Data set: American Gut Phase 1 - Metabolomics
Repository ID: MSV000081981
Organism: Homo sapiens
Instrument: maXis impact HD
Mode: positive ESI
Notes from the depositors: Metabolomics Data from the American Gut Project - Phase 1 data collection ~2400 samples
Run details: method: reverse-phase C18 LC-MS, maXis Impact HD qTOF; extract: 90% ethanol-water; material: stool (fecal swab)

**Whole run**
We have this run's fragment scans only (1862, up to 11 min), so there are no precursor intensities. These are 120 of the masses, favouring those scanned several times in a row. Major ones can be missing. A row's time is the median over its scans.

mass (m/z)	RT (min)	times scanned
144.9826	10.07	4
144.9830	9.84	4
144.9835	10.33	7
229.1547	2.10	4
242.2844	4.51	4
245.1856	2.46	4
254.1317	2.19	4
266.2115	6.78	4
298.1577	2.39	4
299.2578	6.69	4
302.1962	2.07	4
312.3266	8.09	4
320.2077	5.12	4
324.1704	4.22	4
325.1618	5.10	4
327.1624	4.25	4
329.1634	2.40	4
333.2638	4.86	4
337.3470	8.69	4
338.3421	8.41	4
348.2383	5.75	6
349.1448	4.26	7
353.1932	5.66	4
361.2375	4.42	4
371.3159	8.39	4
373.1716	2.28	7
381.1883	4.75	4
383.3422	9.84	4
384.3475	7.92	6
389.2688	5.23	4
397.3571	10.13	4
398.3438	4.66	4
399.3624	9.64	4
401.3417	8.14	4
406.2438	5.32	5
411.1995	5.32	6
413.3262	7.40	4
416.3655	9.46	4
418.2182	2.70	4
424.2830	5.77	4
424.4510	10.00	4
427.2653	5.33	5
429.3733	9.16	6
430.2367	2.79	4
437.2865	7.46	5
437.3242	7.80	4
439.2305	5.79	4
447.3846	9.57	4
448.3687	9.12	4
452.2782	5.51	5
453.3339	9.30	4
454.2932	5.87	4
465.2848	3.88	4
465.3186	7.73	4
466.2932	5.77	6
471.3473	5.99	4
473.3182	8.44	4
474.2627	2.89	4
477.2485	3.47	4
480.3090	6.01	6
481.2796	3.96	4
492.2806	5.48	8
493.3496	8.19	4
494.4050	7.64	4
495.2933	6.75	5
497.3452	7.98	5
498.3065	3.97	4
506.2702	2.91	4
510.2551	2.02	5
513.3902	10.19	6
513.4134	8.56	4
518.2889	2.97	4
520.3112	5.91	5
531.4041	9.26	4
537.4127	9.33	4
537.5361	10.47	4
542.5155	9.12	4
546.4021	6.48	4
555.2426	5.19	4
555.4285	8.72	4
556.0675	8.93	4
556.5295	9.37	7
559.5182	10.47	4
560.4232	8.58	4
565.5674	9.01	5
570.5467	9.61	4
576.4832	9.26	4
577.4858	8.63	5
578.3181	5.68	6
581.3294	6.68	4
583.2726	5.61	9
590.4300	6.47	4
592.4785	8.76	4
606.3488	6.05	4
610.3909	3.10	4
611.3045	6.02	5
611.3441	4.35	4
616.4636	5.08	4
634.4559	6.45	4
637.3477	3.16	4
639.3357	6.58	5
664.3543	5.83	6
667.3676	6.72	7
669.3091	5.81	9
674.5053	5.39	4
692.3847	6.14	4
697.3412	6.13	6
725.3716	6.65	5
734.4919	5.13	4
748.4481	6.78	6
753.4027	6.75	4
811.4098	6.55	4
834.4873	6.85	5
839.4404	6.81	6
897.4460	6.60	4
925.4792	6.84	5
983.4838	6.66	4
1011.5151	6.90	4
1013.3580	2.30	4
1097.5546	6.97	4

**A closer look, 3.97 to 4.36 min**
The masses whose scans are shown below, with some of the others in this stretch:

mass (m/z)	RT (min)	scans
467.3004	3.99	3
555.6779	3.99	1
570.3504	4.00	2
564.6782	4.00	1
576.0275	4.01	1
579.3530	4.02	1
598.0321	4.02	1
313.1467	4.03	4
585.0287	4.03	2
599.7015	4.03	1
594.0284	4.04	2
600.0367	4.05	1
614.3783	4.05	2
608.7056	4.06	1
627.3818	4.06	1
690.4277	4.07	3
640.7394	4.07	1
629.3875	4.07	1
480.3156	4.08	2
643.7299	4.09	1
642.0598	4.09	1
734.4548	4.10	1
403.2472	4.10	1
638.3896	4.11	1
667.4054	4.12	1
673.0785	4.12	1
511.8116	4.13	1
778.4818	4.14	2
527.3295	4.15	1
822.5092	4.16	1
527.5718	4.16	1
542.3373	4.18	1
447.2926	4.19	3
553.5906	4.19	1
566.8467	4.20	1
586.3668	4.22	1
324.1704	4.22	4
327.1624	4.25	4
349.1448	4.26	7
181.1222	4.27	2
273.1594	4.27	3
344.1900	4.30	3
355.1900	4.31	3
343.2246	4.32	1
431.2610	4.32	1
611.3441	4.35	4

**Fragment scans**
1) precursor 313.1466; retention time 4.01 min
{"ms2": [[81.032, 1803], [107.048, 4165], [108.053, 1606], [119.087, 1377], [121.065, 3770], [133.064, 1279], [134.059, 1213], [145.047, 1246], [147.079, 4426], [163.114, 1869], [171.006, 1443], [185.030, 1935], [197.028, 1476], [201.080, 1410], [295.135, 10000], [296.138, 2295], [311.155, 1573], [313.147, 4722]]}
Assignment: Mass differences fit H2O to 295.135. Small ions: 121.065 C8H9O+. No formula scored well. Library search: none.

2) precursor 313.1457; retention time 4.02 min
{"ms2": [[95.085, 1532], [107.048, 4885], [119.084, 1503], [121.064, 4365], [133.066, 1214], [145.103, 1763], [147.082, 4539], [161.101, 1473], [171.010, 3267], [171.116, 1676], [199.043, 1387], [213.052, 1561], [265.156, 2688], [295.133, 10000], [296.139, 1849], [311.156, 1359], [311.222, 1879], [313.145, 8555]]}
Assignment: Small ions: 171.116 C13H15+, 95.085 C7H11+. Ranked ion formulas (unconfirmed): C10H26N4O3PS+, score 0.08. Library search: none.

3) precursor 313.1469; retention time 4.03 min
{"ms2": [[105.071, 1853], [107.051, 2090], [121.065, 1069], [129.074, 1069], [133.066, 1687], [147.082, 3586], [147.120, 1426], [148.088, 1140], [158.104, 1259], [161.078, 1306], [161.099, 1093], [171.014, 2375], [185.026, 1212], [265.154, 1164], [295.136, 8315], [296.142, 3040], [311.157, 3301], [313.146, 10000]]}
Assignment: Mass differences fit H2O to 295.136. Small ions: 121.065 C8H9O+, 105.071 C8H9+. No formula scored well. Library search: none.

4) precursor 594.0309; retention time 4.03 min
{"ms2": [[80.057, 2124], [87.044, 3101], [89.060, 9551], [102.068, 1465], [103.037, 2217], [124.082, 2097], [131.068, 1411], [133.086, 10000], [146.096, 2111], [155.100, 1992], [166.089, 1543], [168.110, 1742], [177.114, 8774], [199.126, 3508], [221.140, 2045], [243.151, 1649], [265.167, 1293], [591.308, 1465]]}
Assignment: Small ions: 146.096 C10H12N+, 89.060 C4H9O2+, 87.044 C4H7O2+. Commonly read as 89.060 (polyethylene glycol unit), though other structures fit. No formula scored well. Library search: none.

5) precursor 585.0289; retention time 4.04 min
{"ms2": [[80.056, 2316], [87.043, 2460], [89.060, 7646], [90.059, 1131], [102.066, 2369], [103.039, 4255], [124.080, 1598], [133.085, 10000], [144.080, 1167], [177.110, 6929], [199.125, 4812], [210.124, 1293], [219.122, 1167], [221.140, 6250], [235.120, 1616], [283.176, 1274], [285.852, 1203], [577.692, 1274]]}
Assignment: Small ions: 144.080 C10H10N+, 103.039 C4H7O3+, 89.060 C4H9O2+, 87.043 C4H7O2+. Commonly read as 89.060 (polyethylene glycol unit), though other structures fit. No formula scored well. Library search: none.

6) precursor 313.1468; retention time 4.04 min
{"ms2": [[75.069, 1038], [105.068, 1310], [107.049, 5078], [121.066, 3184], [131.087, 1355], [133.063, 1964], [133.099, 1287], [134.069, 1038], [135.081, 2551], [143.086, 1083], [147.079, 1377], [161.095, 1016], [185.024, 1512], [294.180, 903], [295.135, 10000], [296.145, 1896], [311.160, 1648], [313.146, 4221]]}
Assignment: Mass differences fit H2O to 295.135. Small ions: 135.081 C9H11O+. No formula scored well. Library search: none.

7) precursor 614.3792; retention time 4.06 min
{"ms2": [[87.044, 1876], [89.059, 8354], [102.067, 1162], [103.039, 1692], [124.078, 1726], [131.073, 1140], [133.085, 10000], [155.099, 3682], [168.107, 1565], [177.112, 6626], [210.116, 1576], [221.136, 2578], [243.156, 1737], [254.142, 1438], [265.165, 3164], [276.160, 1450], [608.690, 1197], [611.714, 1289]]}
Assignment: Small ions: 103.039 C4H7O3+, 89.059 C4H9O2+, 87.044 C4H7O2+. Commonly read as 89.059 (polyethylene glycol unit), though other structures fit. No formula scored well. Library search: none.

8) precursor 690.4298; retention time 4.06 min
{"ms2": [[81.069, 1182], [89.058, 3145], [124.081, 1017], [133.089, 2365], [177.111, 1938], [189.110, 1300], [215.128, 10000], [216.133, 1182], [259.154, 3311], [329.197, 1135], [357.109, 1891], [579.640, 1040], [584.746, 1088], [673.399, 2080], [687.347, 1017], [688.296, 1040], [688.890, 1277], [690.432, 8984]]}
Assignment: Mass differences fit NH3 to 673.399. Small ions: 81.069 C6H9+. No formula scored well. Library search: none.

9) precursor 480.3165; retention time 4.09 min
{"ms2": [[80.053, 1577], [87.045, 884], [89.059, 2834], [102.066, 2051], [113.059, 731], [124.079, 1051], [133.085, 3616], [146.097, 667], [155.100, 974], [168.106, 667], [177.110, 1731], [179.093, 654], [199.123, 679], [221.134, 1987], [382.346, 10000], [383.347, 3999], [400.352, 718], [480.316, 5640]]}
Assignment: Best ion formula, uncertain: C27H46NO4S+. A better scan would help confirm this. Confidence 0.53.
Peak assignments:
m/z 480.316 C27H46NO4S+ precursor
m/z 382.346 C27H44N+ loss of H2O4S
m/z 221.134 C14H21S+
m/z 146.097 C10H12N+
m/z 113.059 C6H9O2+
m/z 87.045 C4H7O2+

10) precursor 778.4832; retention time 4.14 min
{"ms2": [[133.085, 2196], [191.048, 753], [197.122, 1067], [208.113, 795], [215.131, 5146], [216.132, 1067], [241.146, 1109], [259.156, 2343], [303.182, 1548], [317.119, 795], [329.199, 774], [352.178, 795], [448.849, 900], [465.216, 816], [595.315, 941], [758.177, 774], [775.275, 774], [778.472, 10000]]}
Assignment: Best ion formula, uncertain: C35H72NO17+. A better scan would help confirm this. Confidence 0.80.
Peak assignments:
m/z 778.472 C35H72NO17+ precursor
m/z 595.315 C24H51O16+
m/z 465.216 C17H37O14+
m/z 329.199 C20H27NO3+•
m/z 317.119 C24H15N+•
m/z 303.182 C18H25NO3+•
m/z 259.156 C16H21NO2+•
m/z 241.146 C16H19NO+•
m/z 215.131 C14H17NO+•

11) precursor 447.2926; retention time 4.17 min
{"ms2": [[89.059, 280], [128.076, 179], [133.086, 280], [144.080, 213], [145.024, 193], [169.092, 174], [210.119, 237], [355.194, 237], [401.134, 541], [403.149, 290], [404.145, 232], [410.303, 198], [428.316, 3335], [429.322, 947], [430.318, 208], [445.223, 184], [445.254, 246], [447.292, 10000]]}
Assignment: Best ion formula, uncertain: C21H44NaO8+. Another ion of the same compound would help confirm this.

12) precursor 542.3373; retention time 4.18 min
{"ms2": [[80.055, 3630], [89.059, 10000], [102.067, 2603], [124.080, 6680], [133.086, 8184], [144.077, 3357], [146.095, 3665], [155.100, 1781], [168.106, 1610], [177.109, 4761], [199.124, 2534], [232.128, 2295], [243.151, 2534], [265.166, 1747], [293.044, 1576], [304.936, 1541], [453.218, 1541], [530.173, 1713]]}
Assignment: Small ions: 89.059 C4H9O2+. Commonly read as 89.059 (polyethylene glycol unit), though other structures fit. No formula scored well. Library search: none.

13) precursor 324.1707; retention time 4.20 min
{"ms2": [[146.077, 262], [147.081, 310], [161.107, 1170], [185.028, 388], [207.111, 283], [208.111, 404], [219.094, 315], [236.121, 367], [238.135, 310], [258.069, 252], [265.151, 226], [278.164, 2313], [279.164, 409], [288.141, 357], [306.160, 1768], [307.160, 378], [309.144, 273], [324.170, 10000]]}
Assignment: Ion C19H22N3O2+, likely [M+H]+ of C19H21N3O2; structure open. Confidence 0.86.
Peak assignments:
m/z 324.170 C19H22N3O2+ precursor
m/z 306.160 C19H20N3O+ loss of H2O
m/z 278.164 C18H20N3+ loss of CH2O2
m/z 208.111 C15H14N+
m/z 161.107 C10H13N2+
m/z 147.081 C10H11O+

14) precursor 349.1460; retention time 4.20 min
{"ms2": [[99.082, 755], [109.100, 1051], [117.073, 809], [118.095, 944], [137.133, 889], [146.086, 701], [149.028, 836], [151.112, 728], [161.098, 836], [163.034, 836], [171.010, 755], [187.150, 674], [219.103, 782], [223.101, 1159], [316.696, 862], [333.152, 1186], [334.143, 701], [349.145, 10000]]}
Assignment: Best ion formula, uncertain: C17H26NaO4S+. Another ion of the same compound would help confirm this.

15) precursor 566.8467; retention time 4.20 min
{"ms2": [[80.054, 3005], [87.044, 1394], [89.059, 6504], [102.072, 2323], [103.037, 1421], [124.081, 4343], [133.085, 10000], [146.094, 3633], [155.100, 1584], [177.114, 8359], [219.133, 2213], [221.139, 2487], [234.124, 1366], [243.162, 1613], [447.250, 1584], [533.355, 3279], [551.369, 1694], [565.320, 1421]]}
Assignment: Small ions: 89.059 C4H9O2+, 87.044 C4H7O2+. Commonly read as 89.059 (polyethylene glycol unit), though other structures fit. No formula scored well. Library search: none.

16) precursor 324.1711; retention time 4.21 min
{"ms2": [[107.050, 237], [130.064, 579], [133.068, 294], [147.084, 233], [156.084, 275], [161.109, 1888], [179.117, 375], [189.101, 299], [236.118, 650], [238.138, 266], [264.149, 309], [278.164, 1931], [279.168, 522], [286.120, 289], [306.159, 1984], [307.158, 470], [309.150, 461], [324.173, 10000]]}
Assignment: Mass differences fit H2O to 306.159, CH2O2 to 278.164, C2H4O2 to 264.149. Small ions: 130.064 C9H8N+, 107.050 C7H7O+. Commonly read as 130.064 (indole methylene), though other structures fit. No formula scored well. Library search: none.

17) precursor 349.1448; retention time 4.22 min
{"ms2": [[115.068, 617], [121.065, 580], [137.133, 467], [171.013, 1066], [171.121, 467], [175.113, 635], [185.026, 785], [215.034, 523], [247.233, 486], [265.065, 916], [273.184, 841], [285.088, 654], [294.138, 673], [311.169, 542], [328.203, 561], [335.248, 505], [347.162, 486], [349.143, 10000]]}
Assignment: Best ion formula, uncertain: C17H26NaO4S+. Another ion of the same compound would help confirm this.

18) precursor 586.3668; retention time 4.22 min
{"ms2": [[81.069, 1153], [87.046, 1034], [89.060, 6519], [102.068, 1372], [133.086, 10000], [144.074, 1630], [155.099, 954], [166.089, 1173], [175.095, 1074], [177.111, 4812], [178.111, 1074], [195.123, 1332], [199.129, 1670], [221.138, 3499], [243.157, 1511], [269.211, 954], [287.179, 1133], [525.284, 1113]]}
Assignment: Small ions: 89.060 C4H9O2+, 81.069 C6H9+. Commonly read as 89.060 (polyethylene glycol unit), though other structures fit. No formula scored well. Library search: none.

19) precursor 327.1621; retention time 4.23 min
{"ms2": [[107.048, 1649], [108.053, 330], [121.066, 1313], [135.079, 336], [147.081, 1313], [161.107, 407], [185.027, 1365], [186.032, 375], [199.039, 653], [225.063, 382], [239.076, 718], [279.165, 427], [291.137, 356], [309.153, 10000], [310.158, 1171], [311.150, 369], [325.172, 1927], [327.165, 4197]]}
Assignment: Best ion formula, uncertain: C17H27O4S+. A better scan would help confirm this. Confidence 0.75.
Peak assignments:
m/z 327.165 C17H27O4S+ precursor
m/z 309.153 C17H25O3S+ loss of H2O
m/z 185.027 C8H9O3S+

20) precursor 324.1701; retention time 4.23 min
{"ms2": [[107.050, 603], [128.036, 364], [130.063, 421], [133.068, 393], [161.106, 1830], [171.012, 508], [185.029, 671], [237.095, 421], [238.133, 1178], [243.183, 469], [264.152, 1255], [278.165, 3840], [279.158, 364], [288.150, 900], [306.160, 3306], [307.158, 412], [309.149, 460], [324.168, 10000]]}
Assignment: Ion C19H22N3O2+, likely [M+H]+ of C19H21N3O2; structure open. Confidence 0.83.
Peak assignments:
m/z 324.168 C19H22N3O2+ precursor
m/z 306.160 C19H20N3O+ loss of H2O
m/z 288.150 C19H18N3+ loss of 2 H2O
m/z 278.165 C18H20N3+ loss of CH2O2
m/z 238.133 C15H16N3+ loss of C4H6O2
m/z 161.106 C10H13N2+
m/z 107.050 C7H7O+

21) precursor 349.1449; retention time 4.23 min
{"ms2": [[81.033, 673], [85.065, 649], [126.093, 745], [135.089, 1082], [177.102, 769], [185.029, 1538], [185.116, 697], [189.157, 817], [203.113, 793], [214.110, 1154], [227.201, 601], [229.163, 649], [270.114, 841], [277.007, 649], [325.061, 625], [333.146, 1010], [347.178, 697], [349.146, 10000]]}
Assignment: Best ion formula, uncertain: C17H26NaO4S+. Another ion of the same compound would help confirm this.

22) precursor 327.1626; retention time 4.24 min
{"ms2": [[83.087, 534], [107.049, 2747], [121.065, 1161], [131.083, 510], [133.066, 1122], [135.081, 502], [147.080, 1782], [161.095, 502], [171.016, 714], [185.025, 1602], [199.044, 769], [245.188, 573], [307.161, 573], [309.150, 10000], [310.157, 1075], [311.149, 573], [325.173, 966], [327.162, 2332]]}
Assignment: Best ion formula, uncertain: C17H27O4S+. Confidence 0.76.
Peak assignments:
m/z 327.162 C17H27O4S+ precursor
m/z 309.150 C17H25O3S+ loss of H2O
m/z 245.188 C17H25O+ loss of H2O3S
m/z 161.095 C11H13O+
m/z 147.080 C10H11O+
m/z 135.081 C9H11O+
m/z 121.065 C8H9O+
m/z 107.049 C7H7O+

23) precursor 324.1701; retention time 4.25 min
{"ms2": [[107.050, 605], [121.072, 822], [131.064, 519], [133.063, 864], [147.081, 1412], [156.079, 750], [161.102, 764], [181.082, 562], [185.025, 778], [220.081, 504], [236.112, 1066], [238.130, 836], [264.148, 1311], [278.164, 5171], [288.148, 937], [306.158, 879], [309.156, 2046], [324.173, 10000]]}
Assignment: Mass differences fit H2O to 306.158, 2 H2O to 288.148, CH2O2 to 278.164, C2H4O2 to 264.148. No formula scored well. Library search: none.

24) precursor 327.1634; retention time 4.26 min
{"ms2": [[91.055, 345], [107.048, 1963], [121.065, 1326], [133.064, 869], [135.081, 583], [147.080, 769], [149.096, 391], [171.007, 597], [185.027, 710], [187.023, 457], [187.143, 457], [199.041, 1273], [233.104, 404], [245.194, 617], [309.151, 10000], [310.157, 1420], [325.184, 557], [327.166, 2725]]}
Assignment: Best ion formula, uncertain: C17H27O4S+. A better scan would help confirm this. Confidence 0.75.
Peak assignments:
m/z 309.151 C17H25O3S+ loss of H2O
m/z 199.041 C9H11O3S+
m/z 185.027 C8H9O3S+
m/z 147.080 C10H11O+
m/z 133.064 C9H9O+
m/z 121.065 C8H9O+
m/z 107.048 C7H7O+

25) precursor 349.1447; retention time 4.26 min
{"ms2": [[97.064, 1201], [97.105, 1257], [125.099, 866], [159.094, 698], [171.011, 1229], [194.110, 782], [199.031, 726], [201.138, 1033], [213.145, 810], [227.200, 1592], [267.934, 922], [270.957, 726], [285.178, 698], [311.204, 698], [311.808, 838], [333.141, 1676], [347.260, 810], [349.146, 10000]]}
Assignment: Best ion formula, uncertain: C17H26NaO4S+. Another ion of the same compound would help confirm this.

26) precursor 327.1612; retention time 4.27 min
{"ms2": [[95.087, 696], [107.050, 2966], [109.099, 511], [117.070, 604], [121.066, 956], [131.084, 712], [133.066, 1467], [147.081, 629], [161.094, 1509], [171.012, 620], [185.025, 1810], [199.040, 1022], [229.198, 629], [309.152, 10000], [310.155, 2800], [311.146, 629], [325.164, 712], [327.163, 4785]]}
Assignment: Best ion formula, uncertain: C17H27O4S+. A better scan would help confirm this. Confidence 0.75.
Peak assignments:
m/z 327.163 C17H27O4S+ precursor
m/z 309.152 C17H25O3S+ loss of H2O
m/z 147.081 C10H11O+
m/z 117.070 C9H9+
m/z 107.050 C7H7O+

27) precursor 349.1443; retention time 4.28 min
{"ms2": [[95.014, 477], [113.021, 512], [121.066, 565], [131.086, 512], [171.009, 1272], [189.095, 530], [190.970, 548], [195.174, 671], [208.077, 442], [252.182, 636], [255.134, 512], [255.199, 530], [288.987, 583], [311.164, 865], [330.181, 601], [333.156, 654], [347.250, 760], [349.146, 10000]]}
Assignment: Best ion formula, uncertain: C17H26NaO4S+. Another ion of the same compound would help confirm this.

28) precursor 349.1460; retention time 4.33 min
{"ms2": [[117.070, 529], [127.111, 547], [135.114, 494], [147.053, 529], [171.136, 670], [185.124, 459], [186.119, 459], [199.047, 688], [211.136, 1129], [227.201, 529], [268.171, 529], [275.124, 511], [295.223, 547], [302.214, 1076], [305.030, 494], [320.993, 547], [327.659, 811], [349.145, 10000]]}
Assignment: Small ions: 117.070 C9H9+. No formula scored well. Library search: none.

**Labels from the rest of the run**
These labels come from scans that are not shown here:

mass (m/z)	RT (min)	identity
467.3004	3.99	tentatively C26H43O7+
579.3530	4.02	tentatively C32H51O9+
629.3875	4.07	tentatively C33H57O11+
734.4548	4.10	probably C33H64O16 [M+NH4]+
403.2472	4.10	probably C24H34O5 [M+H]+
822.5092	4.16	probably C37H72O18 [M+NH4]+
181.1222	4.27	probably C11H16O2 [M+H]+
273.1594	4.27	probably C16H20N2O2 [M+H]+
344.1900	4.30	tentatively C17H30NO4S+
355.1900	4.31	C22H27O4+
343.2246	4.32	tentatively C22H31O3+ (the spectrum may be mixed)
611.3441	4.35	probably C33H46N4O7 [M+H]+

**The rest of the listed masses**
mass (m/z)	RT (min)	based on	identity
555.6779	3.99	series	likely a PEG-type polymer or detergent, in a series with steps of C2H4O
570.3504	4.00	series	likely a PEG-type polymer or detergent, in a series with steps of C2H4O
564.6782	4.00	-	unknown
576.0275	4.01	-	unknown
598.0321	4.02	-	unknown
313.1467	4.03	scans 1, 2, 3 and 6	unknown
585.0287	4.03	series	likely a PEG-type polymer or detergent, in a series with steps of C2H4O
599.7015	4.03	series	likely a PEG-type polymer or detergent, in a series with steps of C2H4O
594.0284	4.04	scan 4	unknown
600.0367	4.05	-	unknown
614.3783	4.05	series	likely a PEG-type polymer or detergent, in a series with steps of C2H4O
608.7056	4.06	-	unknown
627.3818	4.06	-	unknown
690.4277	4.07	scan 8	unknown
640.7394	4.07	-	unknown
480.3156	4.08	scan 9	tentatively C27H46NO4S+
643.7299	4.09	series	likely a PEG-type polymer or detergent, in a series with steps of C2H4O
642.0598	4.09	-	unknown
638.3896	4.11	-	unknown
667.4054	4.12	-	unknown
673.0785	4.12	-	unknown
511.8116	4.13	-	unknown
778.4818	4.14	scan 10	tentatively C35H72NO17+
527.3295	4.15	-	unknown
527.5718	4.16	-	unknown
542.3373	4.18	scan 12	unknown
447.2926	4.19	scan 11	tentatively C21H44NaO8+
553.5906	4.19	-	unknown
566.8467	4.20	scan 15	unknown
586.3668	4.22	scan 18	unknown
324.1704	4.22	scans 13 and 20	probably C19H21N3O2 [M+H]+
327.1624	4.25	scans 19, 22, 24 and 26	tentatively C17H27O4S+
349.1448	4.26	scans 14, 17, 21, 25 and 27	tentatively C17H26NaO4S+
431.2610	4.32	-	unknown